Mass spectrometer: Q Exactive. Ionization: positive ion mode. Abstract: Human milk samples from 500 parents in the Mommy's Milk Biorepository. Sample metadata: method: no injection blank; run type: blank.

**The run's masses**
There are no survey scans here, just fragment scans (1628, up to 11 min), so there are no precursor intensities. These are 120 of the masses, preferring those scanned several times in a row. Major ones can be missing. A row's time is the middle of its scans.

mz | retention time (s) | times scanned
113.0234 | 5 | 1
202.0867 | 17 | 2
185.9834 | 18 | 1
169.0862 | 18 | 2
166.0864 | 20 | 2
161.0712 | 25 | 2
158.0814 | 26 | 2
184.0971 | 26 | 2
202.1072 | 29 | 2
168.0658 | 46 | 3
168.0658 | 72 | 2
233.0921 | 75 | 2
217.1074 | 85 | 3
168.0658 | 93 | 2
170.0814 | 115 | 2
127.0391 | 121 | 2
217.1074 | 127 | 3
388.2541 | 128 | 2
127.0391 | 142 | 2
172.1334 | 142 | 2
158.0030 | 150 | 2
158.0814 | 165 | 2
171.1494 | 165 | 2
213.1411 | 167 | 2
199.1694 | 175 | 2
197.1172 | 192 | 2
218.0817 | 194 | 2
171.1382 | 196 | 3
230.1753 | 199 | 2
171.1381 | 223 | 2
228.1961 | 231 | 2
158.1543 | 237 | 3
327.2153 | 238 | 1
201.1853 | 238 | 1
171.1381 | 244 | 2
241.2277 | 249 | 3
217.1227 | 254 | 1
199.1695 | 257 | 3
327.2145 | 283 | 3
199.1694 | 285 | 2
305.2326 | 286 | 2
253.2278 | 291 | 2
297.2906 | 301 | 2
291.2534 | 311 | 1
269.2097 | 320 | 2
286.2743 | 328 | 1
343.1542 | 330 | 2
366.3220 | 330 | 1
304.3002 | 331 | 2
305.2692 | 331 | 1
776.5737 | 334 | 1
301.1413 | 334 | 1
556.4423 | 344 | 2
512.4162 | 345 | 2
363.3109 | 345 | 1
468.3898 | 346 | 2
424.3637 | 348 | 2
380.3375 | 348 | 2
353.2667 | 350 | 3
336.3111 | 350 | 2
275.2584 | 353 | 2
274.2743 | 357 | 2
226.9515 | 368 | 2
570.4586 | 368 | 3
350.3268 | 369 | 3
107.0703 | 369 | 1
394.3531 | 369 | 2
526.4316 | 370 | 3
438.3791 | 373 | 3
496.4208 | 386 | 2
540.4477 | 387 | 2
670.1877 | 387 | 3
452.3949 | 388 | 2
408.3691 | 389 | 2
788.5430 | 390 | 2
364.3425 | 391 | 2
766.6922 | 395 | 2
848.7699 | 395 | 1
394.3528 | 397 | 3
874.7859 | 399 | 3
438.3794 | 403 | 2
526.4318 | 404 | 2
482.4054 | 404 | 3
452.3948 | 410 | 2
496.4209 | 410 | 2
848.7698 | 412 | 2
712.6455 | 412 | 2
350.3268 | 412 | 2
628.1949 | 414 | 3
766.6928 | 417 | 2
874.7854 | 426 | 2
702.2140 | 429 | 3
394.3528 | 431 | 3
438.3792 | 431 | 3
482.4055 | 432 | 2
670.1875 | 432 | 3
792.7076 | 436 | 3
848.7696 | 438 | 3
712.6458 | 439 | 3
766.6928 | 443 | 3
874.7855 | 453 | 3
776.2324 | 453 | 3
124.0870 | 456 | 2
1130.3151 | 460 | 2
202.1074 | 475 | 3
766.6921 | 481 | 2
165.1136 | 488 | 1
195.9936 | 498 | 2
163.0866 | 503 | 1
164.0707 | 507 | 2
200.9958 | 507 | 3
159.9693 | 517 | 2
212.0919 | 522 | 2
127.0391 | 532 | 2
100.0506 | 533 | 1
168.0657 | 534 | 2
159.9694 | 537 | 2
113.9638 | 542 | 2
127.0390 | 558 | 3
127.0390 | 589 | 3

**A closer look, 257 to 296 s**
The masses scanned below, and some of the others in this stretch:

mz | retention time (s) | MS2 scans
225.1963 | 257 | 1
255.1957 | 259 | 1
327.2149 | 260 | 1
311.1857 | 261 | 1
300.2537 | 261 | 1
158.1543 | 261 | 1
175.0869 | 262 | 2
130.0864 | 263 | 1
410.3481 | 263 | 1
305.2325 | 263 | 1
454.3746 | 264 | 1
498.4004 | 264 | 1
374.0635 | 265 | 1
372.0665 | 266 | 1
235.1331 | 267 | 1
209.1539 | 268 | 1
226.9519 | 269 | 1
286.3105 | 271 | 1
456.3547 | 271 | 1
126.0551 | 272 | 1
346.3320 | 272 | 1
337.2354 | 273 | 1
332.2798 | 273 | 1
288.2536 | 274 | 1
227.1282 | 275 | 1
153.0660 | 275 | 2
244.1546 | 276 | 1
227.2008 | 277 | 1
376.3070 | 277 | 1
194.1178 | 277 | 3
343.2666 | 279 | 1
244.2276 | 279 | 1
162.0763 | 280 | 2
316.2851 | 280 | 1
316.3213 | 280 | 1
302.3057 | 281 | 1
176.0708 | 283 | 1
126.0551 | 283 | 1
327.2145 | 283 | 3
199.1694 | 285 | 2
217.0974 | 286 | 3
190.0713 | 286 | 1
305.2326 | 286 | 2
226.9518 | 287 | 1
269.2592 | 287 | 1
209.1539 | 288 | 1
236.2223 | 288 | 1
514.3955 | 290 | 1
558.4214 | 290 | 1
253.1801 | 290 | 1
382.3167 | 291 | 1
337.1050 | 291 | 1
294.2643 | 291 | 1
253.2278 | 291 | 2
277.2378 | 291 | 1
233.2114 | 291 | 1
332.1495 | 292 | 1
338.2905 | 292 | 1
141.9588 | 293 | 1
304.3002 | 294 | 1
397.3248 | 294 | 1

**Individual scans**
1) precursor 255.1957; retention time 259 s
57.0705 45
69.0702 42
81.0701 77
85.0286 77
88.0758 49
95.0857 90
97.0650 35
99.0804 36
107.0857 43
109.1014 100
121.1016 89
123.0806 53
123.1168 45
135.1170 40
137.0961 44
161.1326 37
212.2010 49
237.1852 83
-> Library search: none. No confident formula. Neutral losses: H2O to 237.1852. Fragments with one fitting formula: 137.0961 C9H13O+, 135.1170 C10H15+, 123.1168 C9H15+, 123.0806 C8H11O+, 121.1016 C9H13+, 109.1014 C8H13+, 107.0857 C8H11+, 99.0804 C6H11O+, 97.0650 C6H9O+, 95.0857 C7H11+, 85.0286 C4H5O2+, 81.0701 C6H9+, 69.0702 C5H9+, 57.0705 C4H9+.

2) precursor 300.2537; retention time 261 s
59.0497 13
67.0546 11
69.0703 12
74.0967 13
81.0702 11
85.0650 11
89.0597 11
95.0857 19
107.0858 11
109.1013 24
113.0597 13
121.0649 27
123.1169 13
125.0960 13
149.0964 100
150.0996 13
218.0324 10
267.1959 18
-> Likely formula C17H30O3 ([M+NH4]+, ion C17H34NO3+). Confidence 0.73.
Fragment ions: 149.0964 C10H13O+; 125.0960 C8H13O+; 123.1169 C9H15+; 121.0649 C8H9O+; 113.0597 C6H9O2+; 109.1013 C8H13+; 107.0858 C8H11+; 95.0857 C7H11+; 85.0650 C5H9O+; 81.0702 C6H9+; 69.0703 C5H9+; 67.0546 C5H7+; 59.0497 C3H7O+

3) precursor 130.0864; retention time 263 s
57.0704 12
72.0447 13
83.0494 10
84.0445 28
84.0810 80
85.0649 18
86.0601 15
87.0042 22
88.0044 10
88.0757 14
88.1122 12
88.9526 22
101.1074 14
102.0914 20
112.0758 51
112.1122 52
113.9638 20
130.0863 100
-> The ion is C6H12NO2+. Confidence 1.00.
Fragment ions: 130.0863 precursor; 112.0758 C6H10NO+ loss of H2O; 102.0914 C5H12NO+ loss of CO; 88.0757 C4H10NO+ loss of C2H2O; 86.0601 C4H8NO+ loss of C2H4O; 85.0649 C5H9O+ loss of CH3NO; 84.0810 C5H10N+ loss of CH2O2; 84.0445 C4H6NO+ loss of C2H6O; 83.0494 C5H7O+ loss of CH5NO; 72.0447 C3H6NO+ loss of C3H6O; 57.0704 C4H9+ loss of C2H3NO2

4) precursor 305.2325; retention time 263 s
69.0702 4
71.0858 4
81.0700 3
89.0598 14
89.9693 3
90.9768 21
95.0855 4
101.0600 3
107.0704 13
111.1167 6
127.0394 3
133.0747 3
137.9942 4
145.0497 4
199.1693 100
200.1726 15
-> Likely formula C16H32O5 ([M+H]+, ion C16H33O5+). Confidence 0.97.
Candidates for C16H32O5 [M+H]+, with the chance of each: 2-[2-(2-hydroxyethoxy)ethoxy]ethyl decanoate, CCCCCCCCCC(=O)OCCOCCOCCO (0.45); not listed (0.55)
Fragment ions: 199.1693 C12H23O2+; 145.0497 C6H9O4+; 111.1167 C8H15+; 107.0704 C4H11O3+; 89.0598 C4H9O2+

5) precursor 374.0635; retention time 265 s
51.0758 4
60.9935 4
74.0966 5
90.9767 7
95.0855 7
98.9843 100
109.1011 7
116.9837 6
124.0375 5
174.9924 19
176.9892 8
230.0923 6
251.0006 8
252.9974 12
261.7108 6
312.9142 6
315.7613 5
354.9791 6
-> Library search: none. No confident formula. Fragments with one fitting formula: 109.1011 C8H13+, 95.0855 C7H11+, 74.0966 C4H12N+.

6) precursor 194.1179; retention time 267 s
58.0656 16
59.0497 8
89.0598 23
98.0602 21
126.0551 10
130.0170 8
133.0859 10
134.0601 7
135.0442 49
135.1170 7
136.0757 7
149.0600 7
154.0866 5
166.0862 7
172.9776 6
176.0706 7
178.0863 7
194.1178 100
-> The ion is C11H16NO2+. Confidence 0.99.
Candidates, with the chance of each: (3-carboxyphenyl)methyl-trimethylazanium, C[N+](C)(C)Cc1cccc(C(=O)O)c1 as [M]+ (0.21); (4-carboxyphenyl)methyl-trimethylazanium, C[N+](C)(C)Cc1ccc(C(=O)O)cc1 as [M]+ (0.15); 1,3-Benzodioxolylbutanamine, CCC(N)Cc1ccc2c(c1)OCO2 as [M+H]+ (0.08); C[N+](C)(C)Cc1ccc2c(c1)OCO2 as [M]+ (in silico) (0.03); not listed (0.53)
Fragment ions: 194.1178 precursor; 178.0863 C10H12NO2+ loss of CH4; 166.0862 C9H12NO2+ loss of C2H4; 154.0866 C8H12NO2+ loss of C3H4; 149.0600 C9H9O2+ loss of C2H7N; 136.0757 C8H10NO+ loss of C3H6O; 135.1170 C10H15+ loss of CHNO2; 135.0442 C8H7O2+ loss of C3H9N; 134.0601 C8H8NO+ loss of C3H8O; 126.0551 C6H8NO2+ loss of C5H8; 98.0602 C5H8NO+ loss of C6H8O; 59.0497 C3H7O+; 58.0656 C3H8N+

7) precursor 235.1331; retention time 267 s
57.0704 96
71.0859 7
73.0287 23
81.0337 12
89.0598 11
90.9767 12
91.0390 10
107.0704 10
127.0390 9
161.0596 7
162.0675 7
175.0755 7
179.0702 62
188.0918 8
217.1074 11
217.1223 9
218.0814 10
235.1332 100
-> The ion is C14H19O3+. Confidence 0.99.
Fragment ions: 235.1332 precursor; 217.1223 C14H17O2+ loss of H2O; 179.0702 C10H11O3+ loss of C4H8; 175.0755 C11H11O2+ loss of C3H8O; 161.0596 C10H9O2+ loss of C4H10O; 127.0390 C6H7O3+; 107.0704 C4H11O3+; 91.0390 C3H7O3+; 81.0337 C5H5O+; 73.0287 C3H5O2+; 71.0859 C5H11+; 57.0704 C4H9+

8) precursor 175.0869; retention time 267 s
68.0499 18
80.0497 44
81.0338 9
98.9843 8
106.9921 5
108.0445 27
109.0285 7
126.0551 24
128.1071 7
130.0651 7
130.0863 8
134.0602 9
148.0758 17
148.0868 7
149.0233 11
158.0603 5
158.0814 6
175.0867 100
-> Likely formula C10H10N2O ([M+H]+, ion C10H11N2O+). Confidence 0.86.
Fragment ions: 175.0867 precursor; 158.0603 C10H8NO+ loss of NH3; 148.0758 C9H10NO+ loss of HCN; 134.0602 C8H8NO+ loss of C2H3N; 130.0651 C9H8N+ loss of CH3NO; 108.0445 C6H6NO+ loss of C4H5N; 81.0338 C5H5O+ loss of C5H6N2; 80.0497 C5H6N+ loss of C5H5NO; 68.0499 C4H6N+

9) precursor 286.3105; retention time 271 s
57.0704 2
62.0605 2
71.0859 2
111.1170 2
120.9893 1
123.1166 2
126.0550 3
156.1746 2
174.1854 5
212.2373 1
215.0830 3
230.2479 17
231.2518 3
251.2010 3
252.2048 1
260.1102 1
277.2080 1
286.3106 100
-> The ion is C18H40NO+. Confidence 0.99.
Candidates for C18H39NO [M+H]+, with the chance of each: 2-(dioctylamino)ethanol, CCCCCCCCN(CCO)CCCCCCCC (0.10); not listed (0.90)
Fragment ions: 286.3106 precursor; 230.2479 C14H32NO+ loss of C4H8; 212.2373 C14H30N+ loss of C4H10O; 174.1854 C10H24NO+; 156.1746 C10H22N+; 123.1166 C9H15+; 111.1170 C8H15+; 71.0859 C5H11+; 62.0605 C2H8NO+; 57.0704 C4H9+

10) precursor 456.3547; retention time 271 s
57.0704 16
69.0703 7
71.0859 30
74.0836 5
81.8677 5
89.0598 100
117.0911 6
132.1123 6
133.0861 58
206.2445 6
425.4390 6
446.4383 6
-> Likely formula C22H46O8 ([M+NH4]+, ion C22H50NO8+). Confidence 0.96. Class: Organooxygen compounds.
Candidates for C22H46O8 [M+NH4]+, with the chance of each: CCCCCCCCOCCOCCOCCOCCOCCOCCOCCO (0.47); CCCCC(CC)COCCOCCOCCOCCOCCOCCOCCO (0.09); not listed (0.44)
Fragment ions: 133.0861 C6H13O3+; 117.0911 C6H13O2+; 89.0598 C4H9O2+; 71.0859 C5H11+; 69.0703 C5H9+; 57.0704 C4H9+

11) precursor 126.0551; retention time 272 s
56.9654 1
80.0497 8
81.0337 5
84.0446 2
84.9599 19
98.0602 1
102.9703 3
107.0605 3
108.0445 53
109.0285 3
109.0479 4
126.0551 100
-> Likely formula C6H7NO2 ([M+H]+, ion C6H8NO2+). Confidence 0.96. Class: Phenols.
Candidates for C6H7NO2 [M+H]+, with the chance of each: 4-aminobenzene-1,3-diol, Nc1ccc(O)cc1O (0.06); 4-Aminocatechol, Nc1ccc(O)c(O)c1 (0.06); 3-aminobenzene-1,2-diol, Nc1cccc(O)c1O (0.06); 2-aminobenzene-1,3-diol, Nc1c(O)cccc1O (0.05); aminohydroquinone, Nc1cc(O)ccc1O (0.04); not listed (0.73)
Fragment ions: 126.0551 precursor; 109.0285 C6H5O2+ loss of NH3; 108.0445 C6H6NO+ loss of H2O; 81.0337 C5H5O+ loss of CH3NO; 80.0497 C5H6N+ loss of CH2O2

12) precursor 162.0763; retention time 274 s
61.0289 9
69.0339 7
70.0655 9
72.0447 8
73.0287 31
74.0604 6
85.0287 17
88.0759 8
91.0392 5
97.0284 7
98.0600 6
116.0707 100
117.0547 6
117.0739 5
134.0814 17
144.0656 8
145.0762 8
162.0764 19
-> The ion is C6H12NO4+. Confidence 1.00.
Fragment ions: 162.0764 precursor; 144.0656 C6H10NO3+ loss of H2O; 134.0814 C5H12NO3+ loss of CO; 117.0547 C5H9O3+ loss of CH3NO; 116.0707 C5H10NO2+ loss of CH2O2; 98.0600 C5H8NO+ loss of CH2O2 + H2O; 97.0284 C5H5O2+; 91.0392 C3H7O3+ loss of C3H5NO; 88.0759 C4H10NO+ loss of C2H2O3; 85.0287 C4H5O2+ loss of C2H7NO2; 74.0604 C3H8NO+ loss of C3H4O3; 73.0287 C3H5O2+ loss of C3H7NO2; 72.0447 C3H6NO+ loss of C3H6O3; 70.0655 C4H8N+ loss of C2H4O4; 69.0339 C4H5O+ loss of C2H7NO3; 61.0289 C2H5O2+

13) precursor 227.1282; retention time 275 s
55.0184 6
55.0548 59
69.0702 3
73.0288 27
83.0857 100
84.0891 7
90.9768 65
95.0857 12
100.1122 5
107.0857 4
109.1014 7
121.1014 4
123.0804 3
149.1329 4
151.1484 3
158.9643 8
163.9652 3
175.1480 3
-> Likely formula C12H18O4 ([M+H]+, ion C12H19O4+). Confidence 0.97.
Candidates for C12H18O4 [M+H]+, with the chance of each: 1,6-Bis(acryloyloxy)hexane, C=CC(=O)OCCCCCCOC(=O)C=C (0.20); (3-methyl-5-prop-2-enoyloxypentyl) prop-2-enoate, C=CC(=O)OCCC(C)CCOC(=O)C=C (0.04); not listed (0.76)
Fragment ions: 109.1014 C8H13+; 107.0857 C8H11+; 95.0857 C7H11+; 83.0857 C6H11+; 73.0288 C3H5O2+; 55.0548 C4H7+; 55.0184 C3H3O+

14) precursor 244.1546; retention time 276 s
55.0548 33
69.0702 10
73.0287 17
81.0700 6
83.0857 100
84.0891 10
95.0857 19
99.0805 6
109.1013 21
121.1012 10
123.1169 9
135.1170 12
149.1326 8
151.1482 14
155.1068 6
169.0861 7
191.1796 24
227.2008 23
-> Comes out with scan 13, and the two masses fit one molecule, C12H18O4, as [M+H]+ there and [M+NH4]+ here. Tentatively 1,6-Bis(acryloyloxy)hexane, C=CC(=O)OCCCCCCOC(=O)C=C (C12H18O4, [M+NH4]+). Confidence 0.58.
Candidates for C12H18O4 [M+NH4]+, with the chance of each: 1,6-Bis(acryloyloxy)hexane, C=CC(=O)OCCCCCCOC(=O)C=C (0.58); (3-methyl-5-prop-2-enoyloxypentyl) prop-2-enoate, C=CC(=O)OCCC(C)CCOC(=O)C=C (0.07); 2-prop-2-enoyloxyhexyl prop-2-enoate, C=CC(=O)OCC(CCCC)OC(=O)C=C (0.04); 5-prop-2-enoyloxyhexyl prop-2-enoate, C=CC(=O)OCCCCC(C)OC(=O)C=C (0.03); not listed (0.28)
Fragment ions: 169.0861 C9H13O3+ loss of C3H9NO; 155.1068 C9H15O2+ loss of C3H7NO2; 151.1482 C11H19+ loss of CH3NO4; 149.1326 C11H17+ loss of CH5NO4; 135.1170 C10H15+; 123.1169 C9H15+; 121.1012 C9H13+; 109.1013 C8H13+; 99.0805 C6H11O+; 95.0857 C7H11+; 83.0857 C6H11+; 81.0700 C6H9+; 73.0287 C3H5O2+; 69.0702 C5H9+; 55.0548 C4H7+

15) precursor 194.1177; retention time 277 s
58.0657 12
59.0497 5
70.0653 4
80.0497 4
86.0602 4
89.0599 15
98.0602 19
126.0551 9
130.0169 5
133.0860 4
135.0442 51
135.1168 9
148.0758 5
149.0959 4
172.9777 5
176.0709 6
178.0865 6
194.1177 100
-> The ion is C11H16NO2+. Confidence 0.99.
Candidates, with the chance of each: (3-carboxyphenyl)methyl-trimethylazanium, C[N+](C)(C)Cc1cccc(C(=O)O)c1 as [M]+ (0.22); (4-carboxyphenyl)methyl-trimethylazanium, C[N+](C)(C)Cc1ccc(C(=O)O)cc1 as [M]+ (0.15); 1,3-Benzodioxolylbutanamine, CCC(N)Cc1ccc2c(c1)OCO2 as [M+H]+ (0.08); C[N+](C)(C)Cc1ccc2c(c1)OCO2 as [M]+ (in silico) (0.03); not listed (0.52)
Fragment ions: 194.1177 precursor; 178.0865 C10H12NO2+ loss of CH4; 149.0959 C10H13O+ loss of CH3NO; 148.0758 C9H10NO+ loss of C2H6O; 135.1168 C10H15+ loss of CHNO2; 135.0442 C8H7O2+ loss of C3H9N; 126.0551 C6H8NO2+ loss of C5H8; 98.0602 C5H8NO+ loss of C6H8O; 86.0602 C4H8NO+; 80.0497 C5H6N+; 70.0653 C4H8N+; 59.0497 C3H7O+; 58.0657 C3H8N+

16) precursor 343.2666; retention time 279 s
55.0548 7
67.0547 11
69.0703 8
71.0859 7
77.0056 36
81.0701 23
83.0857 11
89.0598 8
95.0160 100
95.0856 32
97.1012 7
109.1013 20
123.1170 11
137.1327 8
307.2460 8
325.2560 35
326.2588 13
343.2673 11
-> Likely formula C20H38O2S ([M+H]+, ion C20H39O2S+). Confidence 0.72.
Candidates for C20H38O2S [M+H]+, with the chance of each: CCCCCC=CCC=CCCCCCCCCS(=O)CCO (in silico) (0.18); not listed (0.82)
Fragment ions: 343.2673 precursor; 325.2560 C20H37OS+ loss of H2O; 307.2460 C20H35S+ loss of 2 H2O; 137.1327 C10H17+; 123.1170 C9H15+; 109.1013 C8H13+; 97.1012 C7H13+; 95.0856 C7H11+; 95.0160 C2H7O2S+; 83.0857 C6H11+; 81.0701 C6H9+; 77.0056 C2H5OS+; 71.0859 C5H11+; 69.0703 C5H9+; 67.0547 C5H7+; 55.0548 C4H7+

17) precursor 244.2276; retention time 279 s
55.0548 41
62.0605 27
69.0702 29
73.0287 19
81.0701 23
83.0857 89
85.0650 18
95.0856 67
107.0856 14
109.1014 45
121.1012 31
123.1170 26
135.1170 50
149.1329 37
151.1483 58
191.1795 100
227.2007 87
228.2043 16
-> The ion is C14H30NO2+. Confidence 1.00.
Fragment ions: 227.2007 C14H27O2+ loss of NH3; 191.1795 C14H23+ loss of 2 H2O + NH3; 151.1483 C11H19+; 149.1329 C11H17+; 123.1170 C9H15+; 121.1012 C9H13+; 109.1014 C8H13+; 107.0856 C8H11+; 95.0856 C7H11+; 85.0650 C5H9O+; 83.0857 C6H11+; 81.0701 C6H9+; 73.0287 C3H5O2+; 69.0702 C5H9+; 55.0548 C4H7+

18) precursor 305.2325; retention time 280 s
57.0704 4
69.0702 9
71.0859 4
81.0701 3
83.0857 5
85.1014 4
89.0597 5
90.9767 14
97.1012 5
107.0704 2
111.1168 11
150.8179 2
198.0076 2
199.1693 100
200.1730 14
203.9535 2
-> Likely formula C16H32O5 ([M+H]+, ion C16H33O5+). Confidence 0.99.
Candidates for C16H32O5 [M+H]+, with the chance of each: 2-[2-(2-hydroxyethoxy)ethoxy]ethyl decanoate, CCCCCCCCCC(=O)OCCOCCOCCO (0.45); not listed (0.55)
Fragment ions: 199.1693 C12H23O2+; 111.1168 C8H15+; 97.1012 C7H13+; 89.0597 C4H9O2+; 83.0857 C6H11+; 71.0859 C5H11+; 69.0702 C5H9+

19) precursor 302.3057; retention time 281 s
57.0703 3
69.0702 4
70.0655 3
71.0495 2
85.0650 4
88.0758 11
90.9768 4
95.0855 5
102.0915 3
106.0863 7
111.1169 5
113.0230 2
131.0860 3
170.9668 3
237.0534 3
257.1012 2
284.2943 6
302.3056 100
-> The ion is C18H40NO2+. Confidence 1.00. Class: Fatty Acyls.
Fragment ions: 302.3056 precursor; 284.2943 C18H38NO+ loss of H2O; 111.1169 C8H15+; 95.0855 C7H11+; 85.0650 C5H9O+; 71.0495 C4H7O+; 69.0702 C5H9+; 57.0703 C4H9+

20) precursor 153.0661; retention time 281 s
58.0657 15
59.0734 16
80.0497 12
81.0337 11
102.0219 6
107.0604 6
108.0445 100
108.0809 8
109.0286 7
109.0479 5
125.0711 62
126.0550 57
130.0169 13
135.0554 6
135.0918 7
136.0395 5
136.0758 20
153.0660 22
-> Likely formula C7H8N2O2 ([M+H]+, ion C7H9N2O2+). Confidence 0.85.
Fragment ions: 153.0660 precursor; 136.0395 C7H6NO2+ loss of NH3; 135.0554 C7H7N2O+ loss of H2O; 126.0550 C6H8NO2+ loss of HCN; 125.0711 C6H9N2O+ loss of CO; 109.0286 C6H5O2+ loss of CH4N2; 108.0445 C6H6NO+ loss of CH3NO; 107.0604 C6H7N2+ loss of CH2O2; 81.0337 C5H5O+ loss of C2H4N2O; 80.0497 C5H6N+ loss of C2H3NO2

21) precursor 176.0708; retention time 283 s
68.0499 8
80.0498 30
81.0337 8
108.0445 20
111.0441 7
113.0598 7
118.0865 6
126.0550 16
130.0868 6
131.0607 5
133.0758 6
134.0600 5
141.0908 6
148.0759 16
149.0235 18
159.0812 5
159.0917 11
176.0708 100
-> The ion is C10H10NO2+. Confidence 0.96.
Fragment ions: 176.0708 precursor; 148.0759 C9H10NO+ loss of CO; 134.0600 C8H8NO+ loss of C2H2O; 126.0550 C6H8NO2+ loss of C4H2; 111.0441 C6H7O2+ loss of C4H3N; 108.0445 C6H6NO+ loss of C4H4O; 81.0337 C5H5O+ loss of C5H5NO; 80.0498 C5H6N+ loss of C5H4O2; 68.0499 C4H6N+

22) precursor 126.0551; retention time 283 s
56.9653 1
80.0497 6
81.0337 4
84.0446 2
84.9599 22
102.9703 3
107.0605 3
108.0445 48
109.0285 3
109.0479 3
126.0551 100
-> Likely formula C6H7NO2 ([M+H]+, ion C6H8NO2+). Confidence 0.96. Class: Phenols.
Candidates for C6H7NO2 [M+H]+, with the chance of each: 4-aminobenzene-1,3-diol, Nc1ccc(O)cc1O (0.06); 4-Aminocatechol, Nc1ccc(O)c(O)c1 (0.06); 3-aminobenzene-1,2-diol, Nc1cccc(O)c1O (0.06); 2-aminobenzene-1,3-diol, Nc1c(O)cccc1O (0.05); aminohydroquinone, Nc1cc(O)ccc1O (0.04); not listed (0.73)
Fragment ions: 126.0551 precursor; 109.0285 C6H5O2+ loss of NH3; 108.0445 C6H6NO+ loss of H2O; 81.0337 C5H5O+ loss of CH3NO; 80.0497 C5H6N+ loss of CH2O2

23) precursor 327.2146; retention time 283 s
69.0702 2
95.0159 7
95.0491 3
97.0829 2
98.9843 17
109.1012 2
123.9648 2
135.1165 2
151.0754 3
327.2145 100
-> Appears at about the same time as scan 18, and together they fit one molecule, C16H32O5, as [M+H]+ there and [M+Na]+ here. The ion is then C16H32NaO5+.
Fragment ions: 327.2145 precursor; 151.0754 C9H11O2+; 135.1165 C10H15+; 109.1012 C8H13+; 95.0491 C6H7O+; 69.0702 C5H9+

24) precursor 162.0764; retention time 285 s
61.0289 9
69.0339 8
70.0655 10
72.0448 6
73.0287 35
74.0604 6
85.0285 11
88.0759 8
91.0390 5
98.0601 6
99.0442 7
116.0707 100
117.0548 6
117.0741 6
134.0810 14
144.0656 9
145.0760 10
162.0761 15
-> The ion is C6H12NO4+. Confidence 1.00.
Fragment ions: 162.0761 precursor; 144.0656 C6H10NO3+ loss of H2O; 134.0810 C5H12NO3+ loss of CO; 117.0548 C5H9O3+ loss of CH3NO; 116.0707 C5H10NO2+ loss of CH2O2; 99.0442 C5H7O2+ loss of CH5NO2; 98.0601 C5H8NO+ loss of CH2O2 + H2O; 91.0390 C3H7O3+ loss of C3H5NO; 88.0759 C4H10NO+ loss of C2H2O3; 85.0285 C4H5O2+ loss of C2H7NO2; 74.0604 C3H8NO+ loss of C3H4O3; 73.0287 C3H5O2+ loss of C3H7NO2; 72.0448 C3H6NO+ loss of C3H6O3; 70.0655 C4H8N+ loss of C2H4O4; 69.0339 C4H5O+ loss of C2H7NO3; 61.0289 C2H5O2+

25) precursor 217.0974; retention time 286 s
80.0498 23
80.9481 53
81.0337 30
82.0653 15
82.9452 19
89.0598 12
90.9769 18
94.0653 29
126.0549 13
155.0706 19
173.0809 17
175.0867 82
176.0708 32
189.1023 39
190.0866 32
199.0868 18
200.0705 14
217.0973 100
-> The ion is C12H13N2O2+. Confidence 0.99.
Fragment ions: 217.0973 precursor; 200.0705 C12H10NO2+ loss of NH3; 199.0868 C12H11N2O+ loss of H2O; 190.0866 C11H12NO2+ loss of HCN; 189.1023 C11H13N2O+ loss of CO; 176.0708 C10H10NO2+ loss of C2H3N; 175.0867 C10H11N2O+ loss of C2H2O; 126.0549 C6H8NO2+ loss of C6H5N; 94.0653 C6H8N+; 82.0653 C5H8N+; 81.0337 C5H5O+; 80.0498 C5H6N+

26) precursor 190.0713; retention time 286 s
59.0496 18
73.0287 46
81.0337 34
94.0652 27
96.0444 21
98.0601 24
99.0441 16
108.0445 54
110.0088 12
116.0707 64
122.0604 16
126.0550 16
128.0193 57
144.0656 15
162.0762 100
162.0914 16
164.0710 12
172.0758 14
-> Likely formula C7H11NO5 ([M+H]+, ion C7H12NO5+). Confidence 0.70.
Fragment ions: 162.0762 C6H12NO4+ loss of CO; 144.0656 C6H10NO3+ loss of CH2O2; 126.0550 C6H8NO2+ loss of CH2O2 + H2O; 116.0707 C5H10NO2+ loss of C2H2O3; 110.0088 CH4NO5+ loss of C6H8; 108.0445 C6H6NO+; 99.0441 C5H7O2+ loss of C2H5NO3; 98.0601 C5H8NO+ loss of C2H4O4; 96.0444 C5H6NO+ loss of C2H6O4; 94.0652 C6H8N+ loss of CH4O5; 81.0337 C5H5O+; 73.0287 C3H5O2+; 59.0496 C3H7O+

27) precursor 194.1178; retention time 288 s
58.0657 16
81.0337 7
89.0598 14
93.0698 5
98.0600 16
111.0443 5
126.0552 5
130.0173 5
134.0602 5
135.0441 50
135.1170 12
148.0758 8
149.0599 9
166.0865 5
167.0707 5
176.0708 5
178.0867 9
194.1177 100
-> The ion is C11H16NO2+. Confidence 0.99.
Candidates, with the chance of each: (3-carboxyphenyl)methyl-trimethylazanium, C[N+](C)(C)Cc1cccc(C(=O)O)c1 as [M]+ (0.21); (4-carboxyphenyl)methyl-trimethylazanium, C[N+](C)(C)Cc1ccc(C(=O)O)cc1 as [M]+ (0.15); 1,3-Benzodioxolylbutanamine, CCC(N)Cc1ccc2c(c1)OCO2 as [M+H]+ (0.08); C[N+](C)(C)Cc1ccc2c(c1)OCO2 as [M]+ (in silico) (0.03); not listed (0.53)
Fragment ions: 194.1177 precursor; 178.0867 C10H12NO2+ loss of CH4; 166.0865 C9H12NO2+ loss of C2H4; 149.0599 C9H9O2+ loss of C2H7N; 148.0758 C9H10NO+ loss of C2H6O; 135.1170 C10H15+ loss of CHNO2; 135.0441 C8H7O2+ loss of C3H9N; 134.0602 C8H8NO+ loss of C3H8O; 126.0552 C6H8NO2+ loss of C5H8; 111.0443 C6H7O2+ loss of C5H9N; 98.0600 C5H8NO+ loss of C6H8O; 93.0698 C7H9+; 81.0337 C5H5O+; 58.0657 C3H8N+

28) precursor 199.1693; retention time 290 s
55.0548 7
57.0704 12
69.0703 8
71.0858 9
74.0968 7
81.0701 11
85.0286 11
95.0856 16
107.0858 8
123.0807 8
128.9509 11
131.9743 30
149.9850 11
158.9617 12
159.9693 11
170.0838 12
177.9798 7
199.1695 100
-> Tentative composition C12H23O2+.

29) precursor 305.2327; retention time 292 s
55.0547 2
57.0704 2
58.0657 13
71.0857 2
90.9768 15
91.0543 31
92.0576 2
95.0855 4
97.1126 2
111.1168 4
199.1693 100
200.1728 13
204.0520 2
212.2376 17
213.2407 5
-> [M+H]+ of C16H32O5; a weak lead is 2-[2-(2-hydroxyethoxy)ethoxy]ethyl decanoate, CCCCCCCCCC(=O)OCCOCCOCCO or something close to it. Confidence 0.51.
Candidates for C16H32O5 [M+H]+, with the chance of each: 2-[2-(2-hydroxyethoxy)ethoxy]ethyl decanoate, CCCCCCCCCC(=O)OCCOCCOCCO (0.40); not listed (0.60)
Fragment ions: 199.1693 C12H23O2+; 111.1168 C8H15+; 95.0855 C7H11+; 91.0543 C7H7+

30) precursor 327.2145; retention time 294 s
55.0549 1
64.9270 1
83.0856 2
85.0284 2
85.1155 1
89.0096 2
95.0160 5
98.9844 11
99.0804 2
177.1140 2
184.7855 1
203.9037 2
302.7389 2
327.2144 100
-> Comes out with scan 29, and together they fit one molecule, C16H32O5, as [M+H]+ there and [M+Na]+ here. So this ion is probably C16H32NaO5+.
Fragment ions: 327.2144 precursor; 99.0804 C6H11O+; 85.0284 C4H5O2+; 83.0856 C6H11+; 55.0549 C4H7+

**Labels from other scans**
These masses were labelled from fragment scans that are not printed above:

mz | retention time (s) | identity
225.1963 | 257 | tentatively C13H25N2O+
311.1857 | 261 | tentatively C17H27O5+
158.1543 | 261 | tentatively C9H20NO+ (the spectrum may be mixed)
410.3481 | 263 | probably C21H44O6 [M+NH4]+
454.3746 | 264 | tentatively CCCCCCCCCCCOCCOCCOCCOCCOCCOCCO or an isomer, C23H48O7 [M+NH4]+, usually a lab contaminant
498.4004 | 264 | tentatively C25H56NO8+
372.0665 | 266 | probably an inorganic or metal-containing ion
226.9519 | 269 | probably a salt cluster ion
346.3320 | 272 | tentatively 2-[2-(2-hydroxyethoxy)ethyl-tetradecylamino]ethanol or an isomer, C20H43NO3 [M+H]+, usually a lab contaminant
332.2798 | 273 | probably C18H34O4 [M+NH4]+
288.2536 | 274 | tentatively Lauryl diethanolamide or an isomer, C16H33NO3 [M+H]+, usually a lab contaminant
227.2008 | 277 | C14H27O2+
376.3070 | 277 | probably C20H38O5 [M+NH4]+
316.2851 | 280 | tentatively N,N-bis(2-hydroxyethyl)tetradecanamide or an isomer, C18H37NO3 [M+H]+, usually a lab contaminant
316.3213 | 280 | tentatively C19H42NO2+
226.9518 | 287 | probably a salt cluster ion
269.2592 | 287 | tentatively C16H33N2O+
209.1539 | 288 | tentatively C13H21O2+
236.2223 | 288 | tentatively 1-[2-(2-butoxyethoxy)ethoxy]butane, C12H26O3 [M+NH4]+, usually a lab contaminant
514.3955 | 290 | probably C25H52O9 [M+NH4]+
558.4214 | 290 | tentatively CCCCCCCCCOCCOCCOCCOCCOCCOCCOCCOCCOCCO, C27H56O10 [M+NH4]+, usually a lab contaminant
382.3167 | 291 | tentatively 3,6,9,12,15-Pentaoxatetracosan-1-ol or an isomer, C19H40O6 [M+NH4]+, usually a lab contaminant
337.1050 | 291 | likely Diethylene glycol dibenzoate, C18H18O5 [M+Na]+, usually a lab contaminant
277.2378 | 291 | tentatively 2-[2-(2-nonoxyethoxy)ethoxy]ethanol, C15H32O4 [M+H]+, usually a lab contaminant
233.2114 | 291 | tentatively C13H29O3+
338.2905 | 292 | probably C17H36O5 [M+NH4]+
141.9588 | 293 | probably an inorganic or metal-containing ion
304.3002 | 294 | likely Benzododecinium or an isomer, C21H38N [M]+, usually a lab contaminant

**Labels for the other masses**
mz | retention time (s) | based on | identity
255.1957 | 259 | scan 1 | no label
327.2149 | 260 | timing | probably [M+Na]+ of the molecule that gives 305.2325 (C16H32O5)
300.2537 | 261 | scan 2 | probably C17H30O3 [M+NH4]+
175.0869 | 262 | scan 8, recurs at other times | probably C10H10N2O [M+H]+ (perhaps background, or a peak's tail)
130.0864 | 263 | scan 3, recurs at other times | C6H12NO2+ (perhaps background, or a peak's tail)
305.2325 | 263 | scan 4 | probably C16H32O5 [M+H]+
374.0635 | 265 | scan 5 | no label
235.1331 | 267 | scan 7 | C14H19O3+
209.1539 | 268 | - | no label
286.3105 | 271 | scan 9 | C18H40NO+
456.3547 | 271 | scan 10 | probably C22H46O8 [M+NH4]+
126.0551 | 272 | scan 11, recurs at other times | probably C6H7NO2 [M+H]+ (perhaps background, or a peak's tail)
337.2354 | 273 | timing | probably [M+Na]+ of the molecule that gives 332.2798 (C18H34O4)
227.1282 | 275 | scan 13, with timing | probably [M+H]+ of the molecule that gives 244.1546 (tentatively 1,6-Bis(acryloyloxy)hexane), usually a lab contaminant
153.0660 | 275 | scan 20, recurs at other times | probably C7H8N2O2 [M+H]+ (perhaps background, or a peak's tail)
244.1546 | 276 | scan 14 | tentatively 1,6-Bis(acryloyloxy)hexane, C12H18O4 [M+NH4]+, usually a lab contaminant
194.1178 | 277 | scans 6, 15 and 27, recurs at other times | C11H16NO2+ (perhaps background, or a peak's tail)
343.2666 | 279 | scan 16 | probably C20H38O2S [M+H]+
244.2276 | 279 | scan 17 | C14H30NO2+
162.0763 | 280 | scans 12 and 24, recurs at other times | C6H12NO4+ (perhaps background, or a peak's tail)
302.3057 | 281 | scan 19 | C18H40NO2+
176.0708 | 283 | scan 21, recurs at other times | C10H10NO2+ (perhaps background, or a peak's tail)
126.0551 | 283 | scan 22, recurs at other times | probably C6H7NO2 [M+H]+ (perhaps background, or a peak's tail)
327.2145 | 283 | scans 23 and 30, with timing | probably [M+Na]+ of the molecule that gives 305.2326 (tentatively 2-[2-(2-hydroxyethoxy)ethoxy]ethyl decanoate or an isomer), usually a lab contaminant
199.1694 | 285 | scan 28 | tentatively C12H23O2+
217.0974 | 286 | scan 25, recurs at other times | C12H13N2O2+ (perhaps background, or a peak's tail)
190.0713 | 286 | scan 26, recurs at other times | probably C7H11NO5 [M+H]+ (perhaps background, or a peak's tail)
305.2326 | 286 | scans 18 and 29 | tentatively 2-[2-(2-hydroxyethoxy)ethoxy]ethyl decanoate or an isomer, C16H32O5 [M+H]+, usually a lab contaminant
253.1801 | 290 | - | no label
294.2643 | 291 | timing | probably [M+NH4]+ of the molecule that gives 277.2378 (tentatively 2-[2-(2-nonoxyethoxy)ethoxy]ethanol), usually a lab contaminant
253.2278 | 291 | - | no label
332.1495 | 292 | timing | probably [M+NH4]+ of the molecule that gives 337.1050 (likely Diethylene glycol dibenzoate), usually a lab contaminant
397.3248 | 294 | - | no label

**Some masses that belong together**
- At 263 s, 2 masses probably come from one molecule, C16H32O5: 305.2325 [M+H]+ and 327.2149 [M+Na]+.
- At 273 s, 2 masses probably come from one molecule, C18H34O4: 332.2798 [M+NH4]+ and 337.2354 [M+Na]+.
- At 276 s, 2 masses probably come from one molecule, tentatively 1,6-Bis(acryloyloxy)hexane (C12H18O4), usually a lab contaminant: 244.1546 [M+NH4]+ and 227.1282 [M+H]+.
- At 286 s, 2 masses probably come from one molecule, tentatively 2-[2-(2-hydroxyethoxy)ethoxy]ethyl decanoate or an isomer (C16H32O5), usually a lab contaminant: 305.2326 [M+H]+ and 327.2145 [M+Na]+.
- At 291 s, 2 masses probably come from one molecule, likely Diethylene glycol dibenzoate (C18H18O5), usually a lab contaminant: 337.1050 [M+Na]+ and 332.1495 [M+NH4]+.
- At 291 s, 2 masses probably come from one molecule, tentatively 2-[2-(2-nonoxyethoxy)ethoxy]ethanol (C15H32O4), usually a lab contaminant: 277.2378 [M+H]+ and 294.2643 [M+NH4]+.